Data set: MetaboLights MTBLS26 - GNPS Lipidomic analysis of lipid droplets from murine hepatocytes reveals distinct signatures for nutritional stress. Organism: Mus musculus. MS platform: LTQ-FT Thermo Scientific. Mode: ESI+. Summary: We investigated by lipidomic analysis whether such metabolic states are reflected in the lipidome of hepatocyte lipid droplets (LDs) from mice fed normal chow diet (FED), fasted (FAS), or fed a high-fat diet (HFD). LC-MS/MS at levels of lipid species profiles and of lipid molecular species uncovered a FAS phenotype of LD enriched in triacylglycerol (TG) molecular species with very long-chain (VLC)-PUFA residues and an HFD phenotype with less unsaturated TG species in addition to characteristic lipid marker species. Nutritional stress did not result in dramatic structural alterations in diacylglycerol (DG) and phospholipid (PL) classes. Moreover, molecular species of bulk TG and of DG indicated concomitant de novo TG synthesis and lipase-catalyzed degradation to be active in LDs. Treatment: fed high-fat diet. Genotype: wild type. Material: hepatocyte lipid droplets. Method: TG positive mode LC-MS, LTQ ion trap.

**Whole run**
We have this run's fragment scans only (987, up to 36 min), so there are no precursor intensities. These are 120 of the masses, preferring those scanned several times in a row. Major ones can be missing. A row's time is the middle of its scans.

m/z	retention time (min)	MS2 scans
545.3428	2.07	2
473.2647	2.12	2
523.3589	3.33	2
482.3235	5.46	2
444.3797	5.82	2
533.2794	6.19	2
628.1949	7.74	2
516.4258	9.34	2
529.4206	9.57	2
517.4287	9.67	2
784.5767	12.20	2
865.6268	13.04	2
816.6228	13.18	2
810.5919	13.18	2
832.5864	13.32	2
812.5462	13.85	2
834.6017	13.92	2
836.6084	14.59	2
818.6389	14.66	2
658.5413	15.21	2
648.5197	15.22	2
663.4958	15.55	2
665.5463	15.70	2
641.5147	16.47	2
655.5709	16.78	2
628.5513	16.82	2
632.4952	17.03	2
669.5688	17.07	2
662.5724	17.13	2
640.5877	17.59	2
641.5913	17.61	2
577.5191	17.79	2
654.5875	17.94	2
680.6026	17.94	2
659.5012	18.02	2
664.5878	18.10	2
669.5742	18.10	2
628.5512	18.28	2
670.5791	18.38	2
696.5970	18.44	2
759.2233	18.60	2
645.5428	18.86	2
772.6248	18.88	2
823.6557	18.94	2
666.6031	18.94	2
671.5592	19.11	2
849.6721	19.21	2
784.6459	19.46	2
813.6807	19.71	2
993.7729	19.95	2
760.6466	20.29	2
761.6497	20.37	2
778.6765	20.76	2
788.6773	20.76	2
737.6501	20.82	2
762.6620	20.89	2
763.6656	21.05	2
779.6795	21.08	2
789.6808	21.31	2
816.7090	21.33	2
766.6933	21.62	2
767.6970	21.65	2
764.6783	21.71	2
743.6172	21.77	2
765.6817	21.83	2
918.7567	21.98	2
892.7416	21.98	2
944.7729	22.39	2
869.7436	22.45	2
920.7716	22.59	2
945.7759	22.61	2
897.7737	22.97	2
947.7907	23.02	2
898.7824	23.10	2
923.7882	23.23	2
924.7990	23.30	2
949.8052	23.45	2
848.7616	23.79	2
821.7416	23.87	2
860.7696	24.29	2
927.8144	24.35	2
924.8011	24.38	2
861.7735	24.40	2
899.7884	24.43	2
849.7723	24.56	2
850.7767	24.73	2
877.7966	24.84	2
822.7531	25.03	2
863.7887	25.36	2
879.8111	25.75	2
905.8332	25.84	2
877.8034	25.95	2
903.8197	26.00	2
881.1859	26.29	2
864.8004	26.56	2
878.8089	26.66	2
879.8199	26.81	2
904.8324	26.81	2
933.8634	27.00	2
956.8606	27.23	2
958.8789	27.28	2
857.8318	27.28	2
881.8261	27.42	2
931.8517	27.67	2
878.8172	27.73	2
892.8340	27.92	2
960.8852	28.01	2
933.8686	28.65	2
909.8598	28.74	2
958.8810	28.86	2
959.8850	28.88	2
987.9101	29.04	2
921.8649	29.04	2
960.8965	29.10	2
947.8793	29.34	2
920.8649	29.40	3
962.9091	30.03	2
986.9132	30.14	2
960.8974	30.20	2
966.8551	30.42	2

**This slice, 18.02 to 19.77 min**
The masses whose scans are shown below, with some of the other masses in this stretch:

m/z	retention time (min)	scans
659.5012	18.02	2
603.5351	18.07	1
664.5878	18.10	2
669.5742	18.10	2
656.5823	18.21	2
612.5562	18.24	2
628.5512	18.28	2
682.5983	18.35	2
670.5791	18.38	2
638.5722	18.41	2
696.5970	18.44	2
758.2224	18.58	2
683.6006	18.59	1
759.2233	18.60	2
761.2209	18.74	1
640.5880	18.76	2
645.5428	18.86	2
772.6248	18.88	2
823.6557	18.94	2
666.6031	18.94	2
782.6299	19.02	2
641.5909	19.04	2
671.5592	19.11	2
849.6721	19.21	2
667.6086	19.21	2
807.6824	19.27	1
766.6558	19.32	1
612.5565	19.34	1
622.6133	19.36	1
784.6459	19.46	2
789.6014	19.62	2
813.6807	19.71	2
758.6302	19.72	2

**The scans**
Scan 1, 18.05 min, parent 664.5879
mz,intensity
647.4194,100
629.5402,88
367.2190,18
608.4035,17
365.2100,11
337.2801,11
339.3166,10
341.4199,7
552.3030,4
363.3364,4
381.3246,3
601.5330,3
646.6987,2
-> Best ion formula, uncertain: C41H78NO5+. Some main peaks are unassigned, so the spectrum may be mixed.

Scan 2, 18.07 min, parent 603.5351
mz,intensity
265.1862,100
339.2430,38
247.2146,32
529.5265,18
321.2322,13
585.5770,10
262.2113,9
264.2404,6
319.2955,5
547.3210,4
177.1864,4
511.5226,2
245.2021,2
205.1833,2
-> Best ion formula, uncertain: C39H71O4+. Some main peaks are unassigned, so the spectrum may be mixed.

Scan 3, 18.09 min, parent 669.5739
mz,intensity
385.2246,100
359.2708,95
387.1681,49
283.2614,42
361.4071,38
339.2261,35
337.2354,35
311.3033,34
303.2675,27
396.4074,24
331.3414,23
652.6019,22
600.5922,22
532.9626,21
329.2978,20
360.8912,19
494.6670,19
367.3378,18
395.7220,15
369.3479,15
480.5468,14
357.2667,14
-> Best ion formula, uncertain: C39H77N2O6+. Another ion of the same compound would help confirm this.
Peak formulas, by exact mass:
  m/z 480.5468 C33H70N+
  m/z 369.3479 C22H45N2O2+
  m/z 367.3378 C27H43+
  m/z 339.2261 C18H31N2O4+
  m/z 329.2978 C22H37N2+
  m/z 311.3033 C19H39N2O+
  m/z 303.2675 C21H35O+
  m/z 283.2614 C18H35O2+

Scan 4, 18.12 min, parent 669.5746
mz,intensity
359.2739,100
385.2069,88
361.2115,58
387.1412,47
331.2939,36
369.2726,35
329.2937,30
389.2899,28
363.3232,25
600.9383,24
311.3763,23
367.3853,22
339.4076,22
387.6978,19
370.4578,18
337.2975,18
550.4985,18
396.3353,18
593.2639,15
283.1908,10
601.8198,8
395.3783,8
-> Best ion formula, uncertain: C39H77N2O6+. Another ion of the same compound would help confirm this.

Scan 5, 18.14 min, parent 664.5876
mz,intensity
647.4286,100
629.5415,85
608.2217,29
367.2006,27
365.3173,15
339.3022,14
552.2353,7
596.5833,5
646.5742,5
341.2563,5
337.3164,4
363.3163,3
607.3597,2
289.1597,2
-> Best ion formula, uncertain: C41H78NO5+. Some main peaks are unassigned, so the spectrum may be mixed.

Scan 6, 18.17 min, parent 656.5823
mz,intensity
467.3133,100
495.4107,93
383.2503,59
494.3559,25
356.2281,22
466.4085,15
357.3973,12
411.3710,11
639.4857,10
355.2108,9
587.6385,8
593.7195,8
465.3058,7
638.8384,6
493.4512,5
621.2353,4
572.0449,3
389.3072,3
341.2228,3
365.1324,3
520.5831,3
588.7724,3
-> Best ion formula, uncertain: C39H78NO6+. This scan alone may not settle the call. Some main peaks are unassigned, so the spectrum may be mixed.

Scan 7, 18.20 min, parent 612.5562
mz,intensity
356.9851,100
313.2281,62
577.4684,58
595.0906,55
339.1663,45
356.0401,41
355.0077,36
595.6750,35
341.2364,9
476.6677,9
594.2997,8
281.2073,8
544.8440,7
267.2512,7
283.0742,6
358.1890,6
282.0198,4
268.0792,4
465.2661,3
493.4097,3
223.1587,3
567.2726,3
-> Best ion formula, uncertain: C37H74NO5+. This scan alone may not settle the call. Some main peaks are unassigned, so the spectrum may be mixed.

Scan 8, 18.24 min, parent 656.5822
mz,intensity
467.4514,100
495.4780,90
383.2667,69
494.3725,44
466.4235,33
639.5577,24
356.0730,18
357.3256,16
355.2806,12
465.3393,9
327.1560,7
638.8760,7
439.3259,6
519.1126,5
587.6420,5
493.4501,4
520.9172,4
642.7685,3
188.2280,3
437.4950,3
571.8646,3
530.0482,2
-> Best ion formula, uncertain: C39H78NO6+.

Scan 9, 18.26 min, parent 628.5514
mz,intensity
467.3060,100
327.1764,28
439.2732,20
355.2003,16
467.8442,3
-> Best ion formula, uncertain: C37H74NO6+. This scan alone may not settle the call. Some main peaks are unassigned, so the spectrum may be mixed.

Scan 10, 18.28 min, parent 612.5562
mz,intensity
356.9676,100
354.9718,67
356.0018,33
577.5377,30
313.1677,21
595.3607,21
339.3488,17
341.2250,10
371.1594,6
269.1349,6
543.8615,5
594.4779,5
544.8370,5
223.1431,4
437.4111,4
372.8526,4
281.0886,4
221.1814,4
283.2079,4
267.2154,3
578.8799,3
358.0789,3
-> Best ion formula, uncertain: C37H74NO5+. This scan alone may not settle the call. Some main peaks are unassigned, so the spectrum may be mixed.

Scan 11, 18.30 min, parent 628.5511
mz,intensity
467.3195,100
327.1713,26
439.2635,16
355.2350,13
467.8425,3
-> Best ion formula, uncertain: C37H74NO6+. This scan alone may not settle the call. Some main peaks are unassigned, so the spectrum may be mixed.

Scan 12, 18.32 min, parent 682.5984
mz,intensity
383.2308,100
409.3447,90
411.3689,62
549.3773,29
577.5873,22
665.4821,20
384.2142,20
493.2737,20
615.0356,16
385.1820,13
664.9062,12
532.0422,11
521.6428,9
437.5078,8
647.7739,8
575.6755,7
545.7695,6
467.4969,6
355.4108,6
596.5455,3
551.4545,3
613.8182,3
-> Best ion formula, uncertain: C41H80NO6+. This scan alone may not settle the call. Some main peaks are unassigned, so the spectrum may be mixed.

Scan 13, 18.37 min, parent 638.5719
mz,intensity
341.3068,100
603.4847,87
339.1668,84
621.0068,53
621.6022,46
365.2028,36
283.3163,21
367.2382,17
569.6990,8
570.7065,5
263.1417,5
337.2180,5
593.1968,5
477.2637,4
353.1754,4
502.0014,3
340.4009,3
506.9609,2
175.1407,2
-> Likely formula C39H72O5 ([M+NH4]+, ion C39H76NO5+). Some main peaks are unassigned, so the spectrum may be mixed.

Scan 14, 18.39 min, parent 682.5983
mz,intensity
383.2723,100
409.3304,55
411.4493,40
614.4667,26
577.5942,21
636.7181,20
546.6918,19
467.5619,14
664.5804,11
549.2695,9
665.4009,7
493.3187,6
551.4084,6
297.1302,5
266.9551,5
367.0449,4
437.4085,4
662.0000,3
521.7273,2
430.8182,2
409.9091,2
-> Best ion formula, uncertain: C41H80NO6+. Some main peaks are unassigned, so the spectrum may be mixed.

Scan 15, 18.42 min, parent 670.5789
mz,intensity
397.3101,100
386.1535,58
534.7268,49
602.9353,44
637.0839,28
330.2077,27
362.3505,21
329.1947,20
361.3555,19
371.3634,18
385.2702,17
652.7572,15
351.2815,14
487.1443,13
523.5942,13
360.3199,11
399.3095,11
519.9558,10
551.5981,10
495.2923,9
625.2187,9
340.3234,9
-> Best ion formula, uncertain: C43H76NO4+. Some main peaks are unassigned, so the spectrum may be mixed.

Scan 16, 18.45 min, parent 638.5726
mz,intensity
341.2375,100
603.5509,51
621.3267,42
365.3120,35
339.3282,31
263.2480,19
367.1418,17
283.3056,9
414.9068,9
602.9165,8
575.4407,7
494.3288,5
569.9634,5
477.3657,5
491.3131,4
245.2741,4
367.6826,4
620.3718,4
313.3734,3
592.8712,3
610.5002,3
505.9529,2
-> Best ion formula, uncertain: C39H76NO5+.

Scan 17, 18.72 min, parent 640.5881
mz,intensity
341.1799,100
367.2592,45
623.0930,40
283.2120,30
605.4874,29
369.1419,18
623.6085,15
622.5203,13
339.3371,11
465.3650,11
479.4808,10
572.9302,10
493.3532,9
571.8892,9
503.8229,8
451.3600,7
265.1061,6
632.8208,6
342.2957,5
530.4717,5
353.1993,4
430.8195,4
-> Best ion formula, uncertain: C39H78NO5+. This scan alone may not settle the call. Some main peaks are unassigned, so the spectrum may be mixed.

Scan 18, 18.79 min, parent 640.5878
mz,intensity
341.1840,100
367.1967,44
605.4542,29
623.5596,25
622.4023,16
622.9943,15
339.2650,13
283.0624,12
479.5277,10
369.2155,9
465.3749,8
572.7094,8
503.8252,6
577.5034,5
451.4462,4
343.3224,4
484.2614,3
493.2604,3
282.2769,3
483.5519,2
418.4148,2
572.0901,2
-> Best ion formula, uncertain: C39H78NO5+. This scan alone may not settle the call. Some main peaks are unassigned, so the spectrum may be mixed.

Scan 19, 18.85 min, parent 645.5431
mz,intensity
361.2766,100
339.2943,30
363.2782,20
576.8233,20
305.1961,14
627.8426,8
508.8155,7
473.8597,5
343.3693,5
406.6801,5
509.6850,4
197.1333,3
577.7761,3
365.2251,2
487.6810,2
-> Best ion formula, uncertain: C39H74NaO5+. Another ion of the same compound would help confirm this. Some main peaks are unassigned, so the spectrum may be mixed.

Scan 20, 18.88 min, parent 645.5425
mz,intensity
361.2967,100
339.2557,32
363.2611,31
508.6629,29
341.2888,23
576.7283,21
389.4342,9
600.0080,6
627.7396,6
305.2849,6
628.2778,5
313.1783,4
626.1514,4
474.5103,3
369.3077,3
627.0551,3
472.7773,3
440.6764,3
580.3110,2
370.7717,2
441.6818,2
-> Best ion formula, uncertain: C39H74NaO5+.
Peak formulas, by exact mass:
  m/z 361.2967 C20H41O5+
  m/z 339.2557 C20H35O4+
  m/z 305.2849 C21H37O+

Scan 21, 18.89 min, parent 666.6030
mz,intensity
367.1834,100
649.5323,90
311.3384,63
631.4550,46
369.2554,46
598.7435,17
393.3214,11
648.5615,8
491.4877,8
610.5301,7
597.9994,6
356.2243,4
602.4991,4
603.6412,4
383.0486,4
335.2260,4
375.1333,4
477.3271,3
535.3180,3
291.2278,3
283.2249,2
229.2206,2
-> Best ion formula, uncertain: C41H80NO5+. This scan alone may not settle the call. Some main peaks are unassigned, so the spectrum may be mixed.

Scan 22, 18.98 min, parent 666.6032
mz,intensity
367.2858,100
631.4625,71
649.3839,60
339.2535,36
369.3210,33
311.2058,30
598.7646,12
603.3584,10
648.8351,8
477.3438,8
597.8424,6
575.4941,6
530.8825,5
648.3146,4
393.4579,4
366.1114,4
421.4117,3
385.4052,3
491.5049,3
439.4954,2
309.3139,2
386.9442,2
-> Best ion formula, uncertain: C41H80NO5+. Some main peaks are unassigned, so the spectrum may be mixed.

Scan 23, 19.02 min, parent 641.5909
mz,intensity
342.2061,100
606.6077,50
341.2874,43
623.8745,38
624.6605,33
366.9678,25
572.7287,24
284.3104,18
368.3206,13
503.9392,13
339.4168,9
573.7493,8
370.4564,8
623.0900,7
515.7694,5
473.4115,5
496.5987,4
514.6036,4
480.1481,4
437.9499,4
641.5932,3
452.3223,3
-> Best ion formula, uncertain: C39H78NO5+. What was isolated is the M+1 isotope of that ion.

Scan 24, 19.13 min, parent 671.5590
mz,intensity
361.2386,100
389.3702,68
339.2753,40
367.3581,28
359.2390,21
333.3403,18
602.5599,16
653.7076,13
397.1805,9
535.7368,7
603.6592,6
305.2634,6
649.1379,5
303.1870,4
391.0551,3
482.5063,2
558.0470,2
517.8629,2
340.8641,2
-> Best ion formula, uncertain: C41H76NaO5+. Another ion of the same compound would help confirm this.

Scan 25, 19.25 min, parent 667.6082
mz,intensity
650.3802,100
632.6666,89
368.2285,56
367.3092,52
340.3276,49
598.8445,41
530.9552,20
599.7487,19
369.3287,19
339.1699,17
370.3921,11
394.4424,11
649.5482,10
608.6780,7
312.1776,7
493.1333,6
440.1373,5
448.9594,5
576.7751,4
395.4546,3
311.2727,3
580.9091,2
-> Best ion formula, uncertain: C41H80NO5+. What was isolated is the M+1 isotope of that ion.

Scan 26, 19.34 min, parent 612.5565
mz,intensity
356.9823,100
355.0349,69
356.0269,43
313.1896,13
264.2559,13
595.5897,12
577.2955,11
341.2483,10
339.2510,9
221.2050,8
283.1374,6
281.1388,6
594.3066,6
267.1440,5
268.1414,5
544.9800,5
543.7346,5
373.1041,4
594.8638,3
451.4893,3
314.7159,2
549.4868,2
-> Best ion formula, uncertain: C37H74NO5+. Some main peaks are unassigned, so the spectrum may be mixed.

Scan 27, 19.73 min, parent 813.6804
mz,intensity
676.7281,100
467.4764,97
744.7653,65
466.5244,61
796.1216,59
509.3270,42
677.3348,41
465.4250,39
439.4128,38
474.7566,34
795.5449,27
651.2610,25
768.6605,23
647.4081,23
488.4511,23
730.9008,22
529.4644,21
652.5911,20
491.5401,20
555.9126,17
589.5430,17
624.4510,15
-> Best ion formula, uncertain: C51H90NO6+. What was isolated is the M+1 isotope of that ion.

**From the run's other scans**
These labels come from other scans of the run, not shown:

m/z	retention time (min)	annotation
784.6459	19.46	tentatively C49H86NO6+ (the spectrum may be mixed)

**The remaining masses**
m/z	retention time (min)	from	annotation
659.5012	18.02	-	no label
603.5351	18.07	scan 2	tentatively C39H71O4+ (the spectrum may be mixed)
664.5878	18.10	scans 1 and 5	tentatively C41H78NO5+ (the spectrum may be mixed)
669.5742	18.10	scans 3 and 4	tentatively C39H77N2O6+
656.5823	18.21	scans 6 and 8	tentatively C39H78NO6+ (the spectrum may be mixed)
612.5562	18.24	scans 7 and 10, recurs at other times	tentatively C37H74NO5+ (the spectrum may be mixed) (perhaps background, or a peak's tail)
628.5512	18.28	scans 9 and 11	tentatively C37H74NO6+ (the spectrum may be mixed)
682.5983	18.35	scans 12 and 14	tentatively C41H80NO6+ (the spectrum may be mixed)
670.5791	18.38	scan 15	tentatively C43H76NO4+ (the spectrum may be mixed)
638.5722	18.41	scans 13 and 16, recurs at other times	probably C39H72O5 [M+NH4]+ (the spectrum may be mixed) (perhaps background, or a peak's tail)
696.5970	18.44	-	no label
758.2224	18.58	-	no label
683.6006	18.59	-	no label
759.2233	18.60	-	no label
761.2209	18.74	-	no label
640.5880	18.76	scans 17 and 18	tentatively C39H78NO5+ (the spectrum may be mixed)
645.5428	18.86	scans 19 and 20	tentatively C39H74NaO5+ (the spectrum may be mixed)
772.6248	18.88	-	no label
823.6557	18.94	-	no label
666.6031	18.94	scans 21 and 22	tentatively C41H80NO5+ (the spectrum may be mixed)
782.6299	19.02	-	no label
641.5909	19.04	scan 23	perhaps an isotope peak of C39H78NO5+
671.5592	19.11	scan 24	tentatively C41H76NaO5+
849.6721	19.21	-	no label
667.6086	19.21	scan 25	perhaps an isotope peak of C41H80NO5+
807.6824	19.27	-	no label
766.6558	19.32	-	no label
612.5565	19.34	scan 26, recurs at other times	tentatively C37H74NO5+ (the spectrum may be mixed) (perhaps background, or a peak's tail)
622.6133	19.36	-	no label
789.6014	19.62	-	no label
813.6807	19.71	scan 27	perhaps an isotope peak of C51H90NO6+
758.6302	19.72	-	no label